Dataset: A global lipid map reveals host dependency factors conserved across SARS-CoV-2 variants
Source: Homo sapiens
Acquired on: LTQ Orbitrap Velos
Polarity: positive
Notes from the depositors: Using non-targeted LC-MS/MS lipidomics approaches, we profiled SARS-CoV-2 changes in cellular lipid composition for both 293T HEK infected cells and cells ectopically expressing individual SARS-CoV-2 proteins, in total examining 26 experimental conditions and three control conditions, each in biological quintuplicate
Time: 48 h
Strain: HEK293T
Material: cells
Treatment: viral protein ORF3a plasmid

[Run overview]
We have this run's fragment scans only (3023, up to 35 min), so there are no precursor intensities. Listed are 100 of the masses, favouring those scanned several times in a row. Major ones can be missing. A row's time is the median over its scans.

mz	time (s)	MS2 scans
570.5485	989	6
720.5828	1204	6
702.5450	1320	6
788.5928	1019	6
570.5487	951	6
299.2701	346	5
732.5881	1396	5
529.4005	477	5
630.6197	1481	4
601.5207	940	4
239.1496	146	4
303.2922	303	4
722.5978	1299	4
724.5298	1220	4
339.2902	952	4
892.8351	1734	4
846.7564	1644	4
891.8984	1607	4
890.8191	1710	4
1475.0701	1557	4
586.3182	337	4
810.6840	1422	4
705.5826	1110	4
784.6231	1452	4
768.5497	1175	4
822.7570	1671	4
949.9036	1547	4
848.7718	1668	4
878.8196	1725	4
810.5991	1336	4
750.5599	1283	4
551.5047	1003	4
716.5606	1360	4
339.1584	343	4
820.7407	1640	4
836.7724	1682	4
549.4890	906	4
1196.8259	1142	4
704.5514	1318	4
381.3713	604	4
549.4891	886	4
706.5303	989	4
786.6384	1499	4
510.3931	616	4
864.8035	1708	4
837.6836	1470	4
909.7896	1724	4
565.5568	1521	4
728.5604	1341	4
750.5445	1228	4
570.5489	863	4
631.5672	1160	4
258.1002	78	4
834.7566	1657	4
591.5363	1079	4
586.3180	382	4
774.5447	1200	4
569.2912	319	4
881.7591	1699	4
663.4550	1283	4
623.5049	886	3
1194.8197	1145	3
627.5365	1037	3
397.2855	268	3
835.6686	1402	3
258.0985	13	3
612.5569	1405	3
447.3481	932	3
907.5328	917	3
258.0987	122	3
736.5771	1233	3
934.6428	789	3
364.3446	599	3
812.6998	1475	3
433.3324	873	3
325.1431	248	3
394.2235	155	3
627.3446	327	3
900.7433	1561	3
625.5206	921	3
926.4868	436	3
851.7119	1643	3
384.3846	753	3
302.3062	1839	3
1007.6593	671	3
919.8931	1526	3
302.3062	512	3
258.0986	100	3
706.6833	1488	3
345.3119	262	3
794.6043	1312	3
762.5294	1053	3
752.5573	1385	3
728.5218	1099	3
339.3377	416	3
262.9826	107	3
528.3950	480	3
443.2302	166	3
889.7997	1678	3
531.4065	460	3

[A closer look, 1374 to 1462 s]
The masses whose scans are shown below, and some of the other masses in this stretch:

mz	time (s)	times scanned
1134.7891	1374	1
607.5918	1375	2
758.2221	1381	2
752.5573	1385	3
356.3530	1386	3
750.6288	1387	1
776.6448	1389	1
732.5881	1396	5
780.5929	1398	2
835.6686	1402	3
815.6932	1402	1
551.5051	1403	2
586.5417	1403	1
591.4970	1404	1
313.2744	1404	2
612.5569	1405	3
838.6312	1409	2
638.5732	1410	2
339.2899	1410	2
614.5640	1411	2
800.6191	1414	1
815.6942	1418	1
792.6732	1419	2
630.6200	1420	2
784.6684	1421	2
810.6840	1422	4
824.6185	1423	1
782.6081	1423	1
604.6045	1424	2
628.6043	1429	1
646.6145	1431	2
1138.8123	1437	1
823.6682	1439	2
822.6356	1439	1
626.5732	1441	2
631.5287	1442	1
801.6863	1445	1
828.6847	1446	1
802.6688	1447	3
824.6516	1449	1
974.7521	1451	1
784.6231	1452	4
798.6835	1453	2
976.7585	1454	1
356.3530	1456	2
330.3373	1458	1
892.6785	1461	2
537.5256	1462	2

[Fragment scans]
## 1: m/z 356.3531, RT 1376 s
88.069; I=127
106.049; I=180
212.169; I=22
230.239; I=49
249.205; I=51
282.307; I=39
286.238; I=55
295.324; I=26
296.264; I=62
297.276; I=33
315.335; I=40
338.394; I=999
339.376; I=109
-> Best ion formula, uncertain: C22H46NO2+. Much of the strong signal is not assigned to this ion.

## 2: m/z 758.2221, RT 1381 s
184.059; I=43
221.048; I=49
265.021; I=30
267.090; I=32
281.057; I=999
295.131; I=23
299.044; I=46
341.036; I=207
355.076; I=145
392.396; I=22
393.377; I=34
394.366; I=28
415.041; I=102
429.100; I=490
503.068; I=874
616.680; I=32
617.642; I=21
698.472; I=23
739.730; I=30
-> Reads as siloxane background ion. This scan alone may not settle the call. Confidence 0.93.

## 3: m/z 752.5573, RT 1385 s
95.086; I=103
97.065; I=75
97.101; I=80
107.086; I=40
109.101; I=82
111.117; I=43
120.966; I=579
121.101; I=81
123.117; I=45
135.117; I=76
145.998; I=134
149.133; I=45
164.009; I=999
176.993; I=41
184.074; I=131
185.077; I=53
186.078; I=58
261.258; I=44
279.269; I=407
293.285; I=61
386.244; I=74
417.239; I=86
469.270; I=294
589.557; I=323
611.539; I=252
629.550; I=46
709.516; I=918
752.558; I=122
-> Best ion formula, uncertain: C41H80NNaO7P+. Confidence 0.89. Likely class: Glycerophospholipids. This scan alone may not settle the call.
Fragment ions:
- 752.558 precursor
- 709.516 C39H75NaO7P+ (C2H5N lost)
- 629.550 C39H74NaO4+
- 611.539 C39H72NaO3+
- 589.557 C39H73O3+
- 469.270 C23H43NaO6P+
- 417.239 C19H39NaO6P+
- 386.244 C18H38NNaO4P+
- 293.285 C20H37O+
- 279.269 C19H35O+
- 261.258 C19H33+
- 176.993 C3H7NaO5P+
- 164.009 C2H8NNaO4P+
- 149.133 C11H17+
- 145.998 C2H6NNaO3P+
- 135.117 C10H15+
- 123.117 C9H15+
- 121.101 C9H13+
- 111.117 C8H15+
- 109.101 C8H13+
- 107.086 C8H11+
- 97.101 C7H13+
- 97.065 C6H9O+
- 95.086 C7H11+

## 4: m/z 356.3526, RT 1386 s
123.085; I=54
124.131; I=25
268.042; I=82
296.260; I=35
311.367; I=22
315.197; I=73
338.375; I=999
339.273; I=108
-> Best ion formula, uncertain: C22H46NO2+. Much of the strong signal is not assigned to this ion.

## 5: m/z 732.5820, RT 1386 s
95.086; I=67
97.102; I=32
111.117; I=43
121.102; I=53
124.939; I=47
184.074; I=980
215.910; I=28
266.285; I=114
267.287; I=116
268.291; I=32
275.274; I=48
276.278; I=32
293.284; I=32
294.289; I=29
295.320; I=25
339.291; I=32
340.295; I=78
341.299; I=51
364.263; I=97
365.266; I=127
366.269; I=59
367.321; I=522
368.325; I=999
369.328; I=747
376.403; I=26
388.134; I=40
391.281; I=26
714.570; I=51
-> Best ion formula, uncertain: C41H81NO7P+. The selected precursor is its M+2 isotope peak. Confidence 0.58.

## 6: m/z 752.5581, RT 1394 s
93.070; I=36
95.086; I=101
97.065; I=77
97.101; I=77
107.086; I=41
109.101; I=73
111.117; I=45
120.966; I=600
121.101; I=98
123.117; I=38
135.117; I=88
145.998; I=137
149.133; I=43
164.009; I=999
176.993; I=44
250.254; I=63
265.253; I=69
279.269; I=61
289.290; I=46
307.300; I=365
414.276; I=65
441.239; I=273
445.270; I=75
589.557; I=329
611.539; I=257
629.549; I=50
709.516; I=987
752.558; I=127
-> Ion C41H80NNaO7P+, likely [M+Na]+ of C41H80NO7P; structure open. Confidence 0.83. Likely class: Glycerophospholipids. This scan alone may not settle the call.
Fragment ions:
- 752.558 precursor
- 709.516 C39H75NaO7P+ (C2H5N lost)
- 629.549 C39H74NaO4+
- 611.539 C39H72NaO3+
- 589.557 C39H73O3+
- 445.270 C21H43NaO6P+
- 441.239 C21H39NaO6P+
- 414.276 C20H42NNaO4P+
- 307.300 C21H39O+
- 289.290 C21H37+
- 279.269 C19H35O+
- 265.253 C18H33O+
- 250.254 C17H32N+
- 176.993 C3H7NaO5P+
- 164.009 C2H8NNaO4P+
- 149.133 C11H17+
- 145.998 C2H6NNaO3P+
- 135.117 C10H15+
- 121.101 C9H13+
- 111.117 C8H15+
- 109.101 C8H13+
- 107.086 C8H11+
- 97.101 C7H13+
- 97.065 C6H9O+
- 95.086 C7H11+

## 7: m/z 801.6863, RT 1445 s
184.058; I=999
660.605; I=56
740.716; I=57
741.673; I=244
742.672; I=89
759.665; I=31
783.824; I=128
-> Best ion formula, uncertain: C46H94N2O6P+. This scan alone may not settle the call. Much of the strong signal is not assigned to this ion.

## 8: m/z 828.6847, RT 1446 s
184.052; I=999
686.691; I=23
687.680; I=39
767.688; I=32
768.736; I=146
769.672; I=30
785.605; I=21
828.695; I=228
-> A weak lead: PC O-40:2, C48H94NO7P, [M+H]+. This scan alone may not settle the call. Confidence 0.69.

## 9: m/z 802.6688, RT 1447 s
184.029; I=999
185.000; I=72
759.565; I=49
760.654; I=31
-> Best ion formula, uncertain: C46H93NO7P+. This scan alone may not settle the call. Confidence 0.73.
Fragment ions:
- 185.000 C7H6O4P+
- 184.029 C8H9O3P+•

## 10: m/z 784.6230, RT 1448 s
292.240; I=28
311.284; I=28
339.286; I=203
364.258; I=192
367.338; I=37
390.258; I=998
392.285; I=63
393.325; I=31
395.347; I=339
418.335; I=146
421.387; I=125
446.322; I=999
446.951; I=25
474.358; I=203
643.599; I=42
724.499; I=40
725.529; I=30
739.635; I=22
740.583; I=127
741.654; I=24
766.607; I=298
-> Best ion formula, uncertain: C45H87NO7P+. This scan alone may not settle the call.

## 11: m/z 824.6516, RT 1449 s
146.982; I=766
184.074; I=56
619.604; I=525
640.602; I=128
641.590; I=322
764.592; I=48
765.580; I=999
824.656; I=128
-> Best ion formula, uncertain: C46H92NNaO7P+. Confidence 0.64. Likely class: Glycerophospholipids.
Fragment ions:
- 824.656 precursor
- 765.580 C43H83NaO7P+ (C3H9N lost)
- 641.590 C43H77O3+
- 640.602 C41H79NNaO2+
- 619.604 C41H79O3+
- 146.982 C2H5NaO4P+

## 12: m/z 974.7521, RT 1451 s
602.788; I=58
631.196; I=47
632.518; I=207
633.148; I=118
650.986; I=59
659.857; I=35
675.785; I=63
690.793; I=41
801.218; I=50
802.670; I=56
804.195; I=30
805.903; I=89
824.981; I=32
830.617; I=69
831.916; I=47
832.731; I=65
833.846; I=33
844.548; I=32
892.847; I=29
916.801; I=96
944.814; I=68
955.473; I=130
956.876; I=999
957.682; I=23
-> Best ion formula, uncertain: C54H104NO13+. This scan alone may not settle the call. Much of the strong signal is not assigned to this ion.

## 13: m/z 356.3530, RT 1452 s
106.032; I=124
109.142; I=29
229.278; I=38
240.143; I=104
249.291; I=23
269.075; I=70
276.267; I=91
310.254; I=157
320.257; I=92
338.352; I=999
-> The ion is C22H46NO2+. Much of the strong signal is not assigned to this ion.

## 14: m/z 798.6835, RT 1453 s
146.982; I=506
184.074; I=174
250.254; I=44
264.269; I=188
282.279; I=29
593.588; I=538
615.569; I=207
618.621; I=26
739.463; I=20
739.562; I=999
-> Best ion formula, uncertain: C47H92NO8+. This scan alone may not settle the call.

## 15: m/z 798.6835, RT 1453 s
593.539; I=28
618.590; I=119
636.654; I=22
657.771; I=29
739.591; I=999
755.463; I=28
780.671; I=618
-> Best ion formula, uncertain: C47H92NO8+.

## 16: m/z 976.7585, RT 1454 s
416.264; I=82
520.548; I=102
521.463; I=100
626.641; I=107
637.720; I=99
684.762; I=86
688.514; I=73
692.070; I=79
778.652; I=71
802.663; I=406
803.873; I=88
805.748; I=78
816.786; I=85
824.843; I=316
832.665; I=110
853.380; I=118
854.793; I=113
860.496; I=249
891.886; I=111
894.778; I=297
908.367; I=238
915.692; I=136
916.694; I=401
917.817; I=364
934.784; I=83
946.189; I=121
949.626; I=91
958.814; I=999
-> Best ion formula, uncertain: C54H104NO13+. The selected precursor is its M+2 isotope peak.

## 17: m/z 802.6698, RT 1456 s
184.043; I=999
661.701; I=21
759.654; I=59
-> Best ion formula, uncertain: C46H93NO7P+. This scan alone may not settle the call.

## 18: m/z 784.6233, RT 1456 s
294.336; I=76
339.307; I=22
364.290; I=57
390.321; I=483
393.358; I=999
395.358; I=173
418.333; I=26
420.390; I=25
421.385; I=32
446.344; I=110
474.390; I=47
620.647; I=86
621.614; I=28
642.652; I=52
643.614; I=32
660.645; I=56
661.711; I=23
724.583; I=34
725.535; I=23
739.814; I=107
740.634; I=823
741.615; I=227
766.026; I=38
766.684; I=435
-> Best ion formula, uncertain: C45H87NO7P+.

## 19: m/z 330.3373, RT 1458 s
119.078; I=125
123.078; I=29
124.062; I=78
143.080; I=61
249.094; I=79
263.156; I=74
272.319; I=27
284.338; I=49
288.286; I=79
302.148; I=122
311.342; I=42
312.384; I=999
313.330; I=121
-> Best ion formula, uncertain: C20H44NO2+. Much of the strong signal is not assigned to this ion.

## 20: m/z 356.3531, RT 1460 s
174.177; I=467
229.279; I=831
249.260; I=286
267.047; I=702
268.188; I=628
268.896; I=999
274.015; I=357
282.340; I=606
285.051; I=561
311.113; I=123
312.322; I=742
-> Best ion formula, uncertain: C22H46NO2+. Much of the strong signal is not assigned to this ion.

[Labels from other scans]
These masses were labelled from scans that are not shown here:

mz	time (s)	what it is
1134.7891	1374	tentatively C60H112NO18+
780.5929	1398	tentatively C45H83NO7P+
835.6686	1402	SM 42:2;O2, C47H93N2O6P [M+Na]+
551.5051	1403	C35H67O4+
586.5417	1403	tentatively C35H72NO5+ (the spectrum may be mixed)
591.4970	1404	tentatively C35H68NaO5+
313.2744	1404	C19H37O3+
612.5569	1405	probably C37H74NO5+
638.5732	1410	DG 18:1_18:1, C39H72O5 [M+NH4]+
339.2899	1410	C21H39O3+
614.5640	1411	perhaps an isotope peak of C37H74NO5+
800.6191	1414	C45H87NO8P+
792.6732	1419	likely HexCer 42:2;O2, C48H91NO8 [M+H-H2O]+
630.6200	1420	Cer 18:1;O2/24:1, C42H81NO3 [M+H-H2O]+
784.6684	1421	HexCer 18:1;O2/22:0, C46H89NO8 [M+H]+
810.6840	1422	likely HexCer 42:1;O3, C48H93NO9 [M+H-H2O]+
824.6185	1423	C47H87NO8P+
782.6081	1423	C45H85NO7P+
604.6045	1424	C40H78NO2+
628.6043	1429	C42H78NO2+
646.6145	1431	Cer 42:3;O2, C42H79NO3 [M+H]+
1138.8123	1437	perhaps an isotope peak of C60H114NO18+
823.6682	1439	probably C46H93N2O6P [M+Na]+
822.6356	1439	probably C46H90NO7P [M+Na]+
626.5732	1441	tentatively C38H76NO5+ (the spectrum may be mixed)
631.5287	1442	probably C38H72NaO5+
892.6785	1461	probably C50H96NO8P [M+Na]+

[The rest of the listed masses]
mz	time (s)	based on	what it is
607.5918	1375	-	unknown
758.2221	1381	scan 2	probably a siloxane background ion
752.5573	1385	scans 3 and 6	probably C41H80NO7P [M+Na]+
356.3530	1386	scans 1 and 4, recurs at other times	tentatively C22H46NO2+ (the spectrum may be mixed) (perhaps background, or a peak's tail)
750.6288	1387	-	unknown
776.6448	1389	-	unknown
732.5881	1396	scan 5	perhaps an isotope peak of C41H81NO7P+
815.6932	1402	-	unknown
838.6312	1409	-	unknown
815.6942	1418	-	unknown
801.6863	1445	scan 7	tentatively C46H94N2O6P+ (the spectrum may be mixed)
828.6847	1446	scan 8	tentatively PC O-40:2, C48H94NO7P [M+H]+
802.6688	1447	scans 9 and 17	tentatively C46H93NO7P+
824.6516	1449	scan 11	tentatively C46H92NNaO7P+
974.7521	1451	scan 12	tentatively C54H104NO13+ (the spectrum may be mixed)
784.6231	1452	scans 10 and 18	tentatively C45H87NO7P+
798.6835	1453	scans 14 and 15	tentatively C47H92NO8+
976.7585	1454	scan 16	perhaps an isotope peak of C54H104NO13+
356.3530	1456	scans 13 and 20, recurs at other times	probably C22H46NO2+ (the spectrum may be mixed) (perhaps background, or a peak's tail)
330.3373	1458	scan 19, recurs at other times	tentatively C20H44NO2+ (the spectrum may be mixed) (perhaps background, or a peak's tail)
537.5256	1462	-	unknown